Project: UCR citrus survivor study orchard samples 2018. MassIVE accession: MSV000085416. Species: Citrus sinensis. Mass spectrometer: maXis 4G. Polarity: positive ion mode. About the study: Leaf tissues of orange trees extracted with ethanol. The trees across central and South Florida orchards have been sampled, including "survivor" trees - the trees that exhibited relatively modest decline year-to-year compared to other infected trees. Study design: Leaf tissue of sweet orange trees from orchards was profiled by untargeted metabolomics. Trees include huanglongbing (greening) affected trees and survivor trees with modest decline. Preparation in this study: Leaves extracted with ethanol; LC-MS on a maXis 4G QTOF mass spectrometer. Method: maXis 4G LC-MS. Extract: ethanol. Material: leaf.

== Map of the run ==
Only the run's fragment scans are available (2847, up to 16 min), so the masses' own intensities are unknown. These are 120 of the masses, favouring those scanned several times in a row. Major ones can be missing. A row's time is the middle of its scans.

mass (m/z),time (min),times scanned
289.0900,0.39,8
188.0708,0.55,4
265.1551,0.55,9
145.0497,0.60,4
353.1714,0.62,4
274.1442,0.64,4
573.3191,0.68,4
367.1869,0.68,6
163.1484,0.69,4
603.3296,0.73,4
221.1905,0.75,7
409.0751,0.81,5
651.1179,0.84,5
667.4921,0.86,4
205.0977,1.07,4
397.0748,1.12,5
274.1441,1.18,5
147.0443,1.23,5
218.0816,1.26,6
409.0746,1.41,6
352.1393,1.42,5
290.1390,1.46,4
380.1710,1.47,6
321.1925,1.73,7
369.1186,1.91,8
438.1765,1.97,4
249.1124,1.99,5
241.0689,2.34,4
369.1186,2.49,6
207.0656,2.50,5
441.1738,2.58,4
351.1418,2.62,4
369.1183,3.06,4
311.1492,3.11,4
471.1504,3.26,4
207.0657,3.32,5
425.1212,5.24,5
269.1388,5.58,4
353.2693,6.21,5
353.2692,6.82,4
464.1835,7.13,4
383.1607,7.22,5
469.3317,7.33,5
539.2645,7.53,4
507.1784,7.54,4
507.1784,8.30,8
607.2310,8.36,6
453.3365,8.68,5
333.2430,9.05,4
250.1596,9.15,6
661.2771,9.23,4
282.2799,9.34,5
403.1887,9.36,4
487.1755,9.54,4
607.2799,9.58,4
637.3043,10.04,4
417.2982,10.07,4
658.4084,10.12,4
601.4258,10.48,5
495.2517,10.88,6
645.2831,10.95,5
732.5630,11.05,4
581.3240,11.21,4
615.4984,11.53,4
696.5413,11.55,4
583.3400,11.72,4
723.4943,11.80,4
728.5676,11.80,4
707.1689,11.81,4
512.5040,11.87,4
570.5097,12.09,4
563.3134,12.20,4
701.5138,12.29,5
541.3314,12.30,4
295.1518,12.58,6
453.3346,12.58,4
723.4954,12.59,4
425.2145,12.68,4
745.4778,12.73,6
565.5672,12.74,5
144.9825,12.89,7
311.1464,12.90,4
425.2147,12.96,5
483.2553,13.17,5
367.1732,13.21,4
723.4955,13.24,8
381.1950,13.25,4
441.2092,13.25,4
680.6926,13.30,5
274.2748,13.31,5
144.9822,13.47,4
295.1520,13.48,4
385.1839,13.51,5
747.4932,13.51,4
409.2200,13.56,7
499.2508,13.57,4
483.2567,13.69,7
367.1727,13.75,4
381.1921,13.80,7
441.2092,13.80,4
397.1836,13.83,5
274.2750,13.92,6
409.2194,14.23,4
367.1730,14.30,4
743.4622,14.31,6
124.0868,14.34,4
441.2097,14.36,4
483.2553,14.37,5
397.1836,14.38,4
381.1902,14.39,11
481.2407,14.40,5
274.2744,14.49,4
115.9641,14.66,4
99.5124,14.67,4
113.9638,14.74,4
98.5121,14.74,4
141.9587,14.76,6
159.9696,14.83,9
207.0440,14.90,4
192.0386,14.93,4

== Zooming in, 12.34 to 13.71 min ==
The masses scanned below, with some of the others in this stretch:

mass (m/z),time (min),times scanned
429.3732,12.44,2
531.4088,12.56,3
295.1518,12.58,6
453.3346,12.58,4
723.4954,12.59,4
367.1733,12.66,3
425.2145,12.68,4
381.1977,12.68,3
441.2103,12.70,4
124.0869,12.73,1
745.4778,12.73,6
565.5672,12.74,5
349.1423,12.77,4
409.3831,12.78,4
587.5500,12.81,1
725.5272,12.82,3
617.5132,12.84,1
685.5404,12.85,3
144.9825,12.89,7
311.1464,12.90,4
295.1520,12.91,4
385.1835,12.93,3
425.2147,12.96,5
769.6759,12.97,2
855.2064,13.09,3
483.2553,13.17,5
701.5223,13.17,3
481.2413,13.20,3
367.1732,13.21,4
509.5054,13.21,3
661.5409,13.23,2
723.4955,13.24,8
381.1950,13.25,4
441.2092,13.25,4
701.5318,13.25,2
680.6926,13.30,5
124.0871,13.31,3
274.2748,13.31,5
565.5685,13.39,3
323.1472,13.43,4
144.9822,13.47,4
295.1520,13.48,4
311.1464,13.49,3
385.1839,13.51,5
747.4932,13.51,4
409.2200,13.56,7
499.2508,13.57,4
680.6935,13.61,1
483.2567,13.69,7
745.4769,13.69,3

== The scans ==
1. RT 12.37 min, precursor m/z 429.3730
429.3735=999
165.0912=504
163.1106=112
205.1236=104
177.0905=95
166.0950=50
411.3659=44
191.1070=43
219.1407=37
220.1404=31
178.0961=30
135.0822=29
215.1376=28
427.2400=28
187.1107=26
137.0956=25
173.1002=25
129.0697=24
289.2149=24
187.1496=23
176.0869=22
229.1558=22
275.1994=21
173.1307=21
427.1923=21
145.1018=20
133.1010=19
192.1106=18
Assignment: The ion is C29H49O2+. (p = 0.99).
Peak assignments:
- m/z 129.0697 C10H9+
- m/z 137.0956 C9H13O+
- m/z 165.0912 C10H13O2+
- m/z 177.0905 C11H13O2+
- m/z 191.1070 C12H15O2+
- m/z 429.3735 precursor

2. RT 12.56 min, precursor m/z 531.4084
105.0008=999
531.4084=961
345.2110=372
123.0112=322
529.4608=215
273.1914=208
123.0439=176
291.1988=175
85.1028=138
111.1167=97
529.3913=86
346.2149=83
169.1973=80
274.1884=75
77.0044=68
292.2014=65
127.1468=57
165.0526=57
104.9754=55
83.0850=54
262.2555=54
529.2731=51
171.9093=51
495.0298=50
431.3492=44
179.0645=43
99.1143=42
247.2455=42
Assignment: Likely formula C30H58O5S ([M+H]+, ion C30H59O5S+). (p = 0.95). Likely class: Carboxylic acids and derivatives.
Possible structures for C30H58O5S [M+H]+ (probability):
- Didodecyl 3,3'-sulphinylbispropionate, CCCCCCCCCCCCOC(=O)CC[S+]([O-])CCC(=O)OCCCCCCCCCCCC, p=0.21
- CCCCCCCCCCCCOC(=O)CCSCCC(=O)OCCCCCCC(O)CCCCC, p=0.12
- not listed, p=0.67
Peak assignments:
- m/z 83.0850 C6H11+
- m/z 105.0008 C3H5O2S+
- m/z 111.1167 C8H15+
- m/z 123.0112 C3H7O3S+
- m/z 123.0439 C7H7O2+
- m/z 291.1988 C15H31O3S+
- m/z 531.4084 precursor

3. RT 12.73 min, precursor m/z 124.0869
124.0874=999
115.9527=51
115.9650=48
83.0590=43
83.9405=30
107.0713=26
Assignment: Best ion formula, uncertain: C6H10N3+. This scan alone may not settle the call.

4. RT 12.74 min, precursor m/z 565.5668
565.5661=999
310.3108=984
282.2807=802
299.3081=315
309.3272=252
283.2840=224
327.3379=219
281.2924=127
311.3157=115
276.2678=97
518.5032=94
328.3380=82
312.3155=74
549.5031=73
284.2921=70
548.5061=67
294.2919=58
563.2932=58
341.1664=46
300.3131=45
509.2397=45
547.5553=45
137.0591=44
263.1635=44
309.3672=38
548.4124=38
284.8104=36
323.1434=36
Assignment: Best ion formula, uncertain: C36H73N2O2+. This scan alone may not settle the call.

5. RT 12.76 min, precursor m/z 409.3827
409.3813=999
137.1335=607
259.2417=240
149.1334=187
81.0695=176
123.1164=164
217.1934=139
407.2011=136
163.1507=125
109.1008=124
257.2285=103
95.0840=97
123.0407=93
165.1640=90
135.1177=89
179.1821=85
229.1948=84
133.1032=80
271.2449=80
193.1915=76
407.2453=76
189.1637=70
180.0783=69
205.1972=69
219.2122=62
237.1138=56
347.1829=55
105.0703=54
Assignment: The ion is C30H49+. This scan alone may not settle the call. (p = 0.96).
Peak assignments:
- m/z 81.0695 C6H9+
- m/z 105.0703 C8H9+
- m/z 109.1008 C8H13+
- m/z 123.1164 C9H15+
- m/z 135.1177 C10H15+
- m/z 137.1335 C10H17+
- m/z 149.1334 C11H17+
- m/z 165.1640 C12H21+
- m/z 189.1637 C14H21+
- m/z 229.1948 C17H25+
- m/z 259.2417 C19H31+
- m/z 409.3813 precursor

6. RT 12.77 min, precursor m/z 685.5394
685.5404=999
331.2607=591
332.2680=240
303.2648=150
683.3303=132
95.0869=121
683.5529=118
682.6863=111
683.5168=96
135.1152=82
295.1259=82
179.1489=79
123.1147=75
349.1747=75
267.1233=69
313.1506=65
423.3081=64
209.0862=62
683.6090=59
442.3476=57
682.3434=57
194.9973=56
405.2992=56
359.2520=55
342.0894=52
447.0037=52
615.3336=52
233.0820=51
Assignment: Best ion formula, uncertain: C41H74NaO6+. (p = 0.57).
Peak assignments:
- m/z 233.0820 C13H13O4+
- m/z 267.1233 C14H19O5+
- m/z 331.2607 C20H36NaO2+
- m/z 423.3081 C23H44NaO5+
- m/z 685.5404 precursor

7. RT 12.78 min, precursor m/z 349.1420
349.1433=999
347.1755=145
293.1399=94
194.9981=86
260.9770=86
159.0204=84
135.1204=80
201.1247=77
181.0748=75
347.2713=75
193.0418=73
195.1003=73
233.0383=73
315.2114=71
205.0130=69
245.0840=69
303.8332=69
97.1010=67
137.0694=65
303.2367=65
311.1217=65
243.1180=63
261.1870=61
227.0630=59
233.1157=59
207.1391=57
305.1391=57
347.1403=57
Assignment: Best ion formula, uncertain: C20H22NaO4+. This scan alone may not settle the call.

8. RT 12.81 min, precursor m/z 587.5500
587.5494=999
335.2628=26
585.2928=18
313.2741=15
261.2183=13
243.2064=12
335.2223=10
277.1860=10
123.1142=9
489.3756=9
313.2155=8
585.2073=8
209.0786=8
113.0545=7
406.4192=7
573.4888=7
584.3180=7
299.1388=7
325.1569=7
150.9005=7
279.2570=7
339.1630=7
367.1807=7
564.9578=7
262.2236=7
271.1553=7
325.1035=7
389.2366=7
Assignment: The ion is C36H72N2NaO2+. Another ion of the same compound would help confirm this.

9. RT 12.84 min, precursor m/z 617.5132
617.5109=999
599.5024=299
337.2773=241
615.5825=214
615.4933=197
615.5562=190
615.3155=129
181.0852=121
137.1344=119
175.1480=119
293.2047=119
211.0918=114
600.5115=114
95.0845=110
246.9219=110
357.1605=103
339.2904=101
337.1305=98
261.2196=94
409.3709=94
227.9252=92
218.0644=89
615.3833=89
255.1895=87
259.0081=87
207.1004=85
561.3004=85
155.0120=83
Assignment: Best ion formula, uncertain: C39H69O5+.

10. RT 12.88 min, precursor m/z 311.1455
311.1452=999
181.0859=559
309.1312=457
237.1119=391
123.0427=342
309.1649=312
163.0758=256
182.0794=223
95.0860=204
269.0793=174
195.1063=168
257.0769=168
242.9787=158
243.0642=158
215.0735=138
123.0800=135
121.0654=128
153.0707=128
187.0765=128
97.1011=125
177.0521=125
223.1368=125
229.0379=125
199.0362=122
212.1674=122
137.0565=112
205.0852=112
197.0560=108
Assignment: Best ion formula, uncertain: C14H24NaO6+. This scan alone may not settle the call.

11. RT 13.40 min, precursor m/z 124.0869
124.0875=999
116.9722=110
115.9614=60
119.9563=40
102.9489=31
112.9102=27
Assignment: Best ion formula, uncertain: C6H10N3+.

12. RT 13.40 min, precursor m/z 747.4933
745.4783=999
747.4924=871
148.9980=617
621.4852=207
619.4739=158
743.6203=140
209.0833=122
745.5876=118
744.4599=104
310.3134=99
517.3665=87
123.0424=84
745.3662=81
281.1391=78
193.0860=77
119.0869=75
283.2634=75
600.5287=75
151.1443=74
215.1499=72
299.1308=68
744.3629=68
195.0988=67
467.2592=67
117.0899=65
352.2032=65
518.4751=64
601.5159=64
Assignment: The ion is C41H73NaO8P+. This scan alone may not settle the call.

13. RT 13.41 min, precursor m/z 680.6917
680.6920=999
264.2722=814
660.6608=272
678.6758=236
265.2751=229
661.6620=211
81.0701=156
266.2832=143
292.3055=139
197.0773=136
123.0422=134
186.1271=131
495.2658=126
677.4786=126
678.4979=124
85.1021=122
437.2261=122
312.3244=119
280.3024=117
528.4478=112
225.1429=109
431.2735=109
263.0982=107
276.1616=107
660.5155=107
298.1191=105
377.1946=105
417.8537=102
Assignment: Best ion formula, uncertain: C44H90NO3+.

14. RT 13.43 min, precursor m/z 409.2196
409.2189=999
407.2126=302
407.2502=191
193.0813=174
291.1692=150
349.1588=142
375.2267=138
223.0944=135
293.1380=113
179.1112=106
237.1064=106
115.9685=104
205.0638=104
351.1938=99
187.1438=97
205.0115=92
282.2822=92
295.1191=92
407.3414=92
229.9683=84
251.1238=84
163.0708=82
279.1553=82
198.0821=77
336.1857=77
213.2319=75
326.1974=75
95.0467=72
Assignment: Best ion formula, uncertain: C20H34NaO7+. The call may need more than this one scan.

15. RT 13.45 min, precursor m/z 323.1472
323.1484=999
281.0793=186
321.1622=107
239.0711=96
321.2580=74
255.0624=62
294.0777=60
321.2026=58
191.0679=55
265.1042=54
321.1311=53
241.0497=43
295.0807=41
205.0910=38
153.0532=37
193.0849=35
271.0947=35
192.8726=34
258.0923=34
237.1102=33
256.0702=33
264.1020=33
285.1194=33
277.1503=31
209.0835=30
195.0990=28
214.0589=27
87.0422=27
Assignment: Best ion formula, uncertain: C15H24NaO6+. The call may need more than this one scan.

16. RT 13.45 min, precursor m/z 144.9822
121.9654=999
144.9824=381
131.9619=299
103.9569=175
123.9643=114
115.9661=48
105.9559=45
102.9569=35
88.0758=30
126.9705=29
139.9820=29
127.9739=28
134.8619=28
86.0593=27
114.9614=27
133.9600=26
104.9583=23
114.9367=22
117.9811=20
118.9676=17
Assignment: Likely inorganic or metal-containing ion. (p = 0.80)

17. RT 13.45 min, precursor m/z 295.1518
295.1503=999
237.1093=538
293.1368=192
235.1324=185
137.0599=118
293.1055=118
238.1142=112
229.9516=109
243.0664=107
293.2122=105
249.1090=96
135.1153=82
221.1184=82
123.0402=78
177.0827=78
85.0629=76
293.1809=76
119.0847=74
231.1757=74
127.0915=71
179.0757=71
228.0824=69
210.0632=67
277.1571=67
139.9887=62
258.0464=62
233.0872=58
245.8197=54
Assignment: Best ion formula, uncertain: C14H24NaO5+.

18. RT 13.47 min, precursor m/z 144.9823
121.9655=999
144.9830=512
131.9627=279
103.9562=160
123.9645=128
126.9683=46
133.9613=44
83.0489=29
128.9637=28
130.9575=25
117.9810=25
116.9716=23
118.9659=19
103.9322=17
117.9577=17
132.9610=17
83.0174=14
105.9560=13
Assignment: Likely inorganic or metal-containing ion. (p = 0.80)

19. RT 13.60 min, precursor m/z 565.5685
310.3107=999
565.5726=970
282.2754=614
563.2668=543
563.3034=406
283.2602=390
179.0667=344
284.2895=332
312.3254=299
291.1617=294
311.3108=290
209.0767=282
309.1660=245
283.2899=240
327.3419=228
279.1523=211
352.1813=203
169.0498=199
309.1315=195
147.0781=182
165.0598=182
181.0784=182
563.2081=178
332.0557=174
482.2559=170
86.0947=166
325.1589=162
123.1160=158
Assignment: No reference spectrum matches. Formula: undetermined. Low-mass fragments fit 169.0498 C8H9O4+.

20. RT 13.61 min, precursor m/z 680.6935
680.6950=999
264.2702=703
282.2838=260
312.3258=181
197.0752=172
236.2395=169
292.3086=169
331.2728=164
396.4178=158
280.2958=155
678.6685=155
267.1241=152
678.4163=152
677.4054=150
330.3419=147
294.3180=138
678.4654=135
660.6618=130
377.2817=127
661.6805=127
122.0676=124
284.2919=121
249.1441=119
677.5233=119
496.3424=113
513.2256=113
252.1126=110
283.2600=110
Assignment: Best ion formula, uncertain: C44H90NO3+.

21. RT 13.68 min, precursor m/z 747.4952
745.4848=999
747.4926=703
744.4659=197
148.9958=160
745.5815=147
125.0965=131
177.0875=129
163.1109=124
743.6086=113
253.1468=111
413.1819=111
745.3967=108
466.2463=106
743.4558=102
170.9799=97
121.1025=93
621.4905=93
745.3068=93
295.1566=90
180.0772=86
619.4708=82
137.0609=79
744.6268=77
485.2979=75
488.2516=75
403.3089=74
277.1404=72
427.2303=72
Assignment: The ion is C41H73NaO8P+. This scan alone may not settle the call.

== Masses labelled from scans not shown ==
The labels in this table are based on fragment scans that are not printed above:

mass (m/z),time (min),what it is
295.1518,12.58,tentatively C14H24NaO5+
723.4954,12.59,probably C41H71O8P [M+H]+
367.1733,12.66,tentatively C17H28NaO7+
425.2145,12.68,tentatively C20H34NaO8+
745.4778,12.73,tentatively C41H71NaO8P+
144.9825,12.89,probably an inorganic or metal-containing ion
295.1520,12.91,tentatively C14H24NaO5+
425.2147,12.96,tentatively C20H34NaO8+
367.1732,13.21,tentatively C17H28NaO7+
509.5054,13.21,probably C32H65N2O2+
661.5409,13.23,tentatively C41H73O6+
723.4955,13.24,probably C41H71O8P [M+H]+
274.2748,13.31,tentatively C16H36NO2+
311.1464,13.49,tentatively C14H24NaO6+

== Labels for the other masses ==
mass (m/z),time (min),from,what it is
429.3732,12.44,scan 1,C29H49O2+
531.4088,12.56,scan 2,probably C30H58O5S [M+H]+
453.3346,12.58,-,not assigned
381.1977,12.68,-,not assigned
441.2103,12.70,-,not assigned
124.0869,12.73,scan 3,tentatively C6H10N3+
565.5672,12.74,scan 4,tentatively C36H73N2O2+
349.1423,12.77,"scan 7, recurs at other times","tentatively C20H22NaO4+ (perhaps background, or a peak's tail)"
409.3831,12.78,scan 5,probably C30H49+
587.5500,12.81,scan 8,probably C36H72N2NaO2+
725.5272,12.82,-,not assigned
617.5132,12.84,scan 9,tentatively C39H69O5+
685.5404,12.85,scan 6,tentatively C41H74NaO6+
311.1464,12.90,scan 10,tentatively C14H24NaO6+
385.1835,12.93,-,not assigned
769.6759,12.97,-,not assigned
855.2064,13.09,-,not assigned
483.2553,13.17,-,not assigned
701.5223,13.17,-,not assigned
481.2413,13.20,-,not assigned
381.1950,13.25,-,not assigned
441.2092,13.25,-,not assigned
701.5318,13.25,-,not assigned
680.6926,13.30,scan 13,tentatively C44H90NO3+
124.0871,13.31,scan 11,tentatively C6H10N3+
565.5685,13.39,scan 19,not assigned
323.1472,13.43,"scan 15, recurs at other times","tentatively C15H24NaO6+ (perhaps background, or a peak's tail)"
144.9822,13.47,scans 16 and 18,probably an inorganic or metal-containing ion
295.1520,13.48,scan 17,tentatively C14H24NaO5+
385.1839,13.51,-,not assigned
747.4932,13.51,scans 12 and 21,probably C41H73NaO8P+
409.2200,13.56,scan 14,tentatively C20H34NaO7+
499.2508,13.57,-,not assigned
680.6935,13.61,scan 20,tentatively C44H90NO3+
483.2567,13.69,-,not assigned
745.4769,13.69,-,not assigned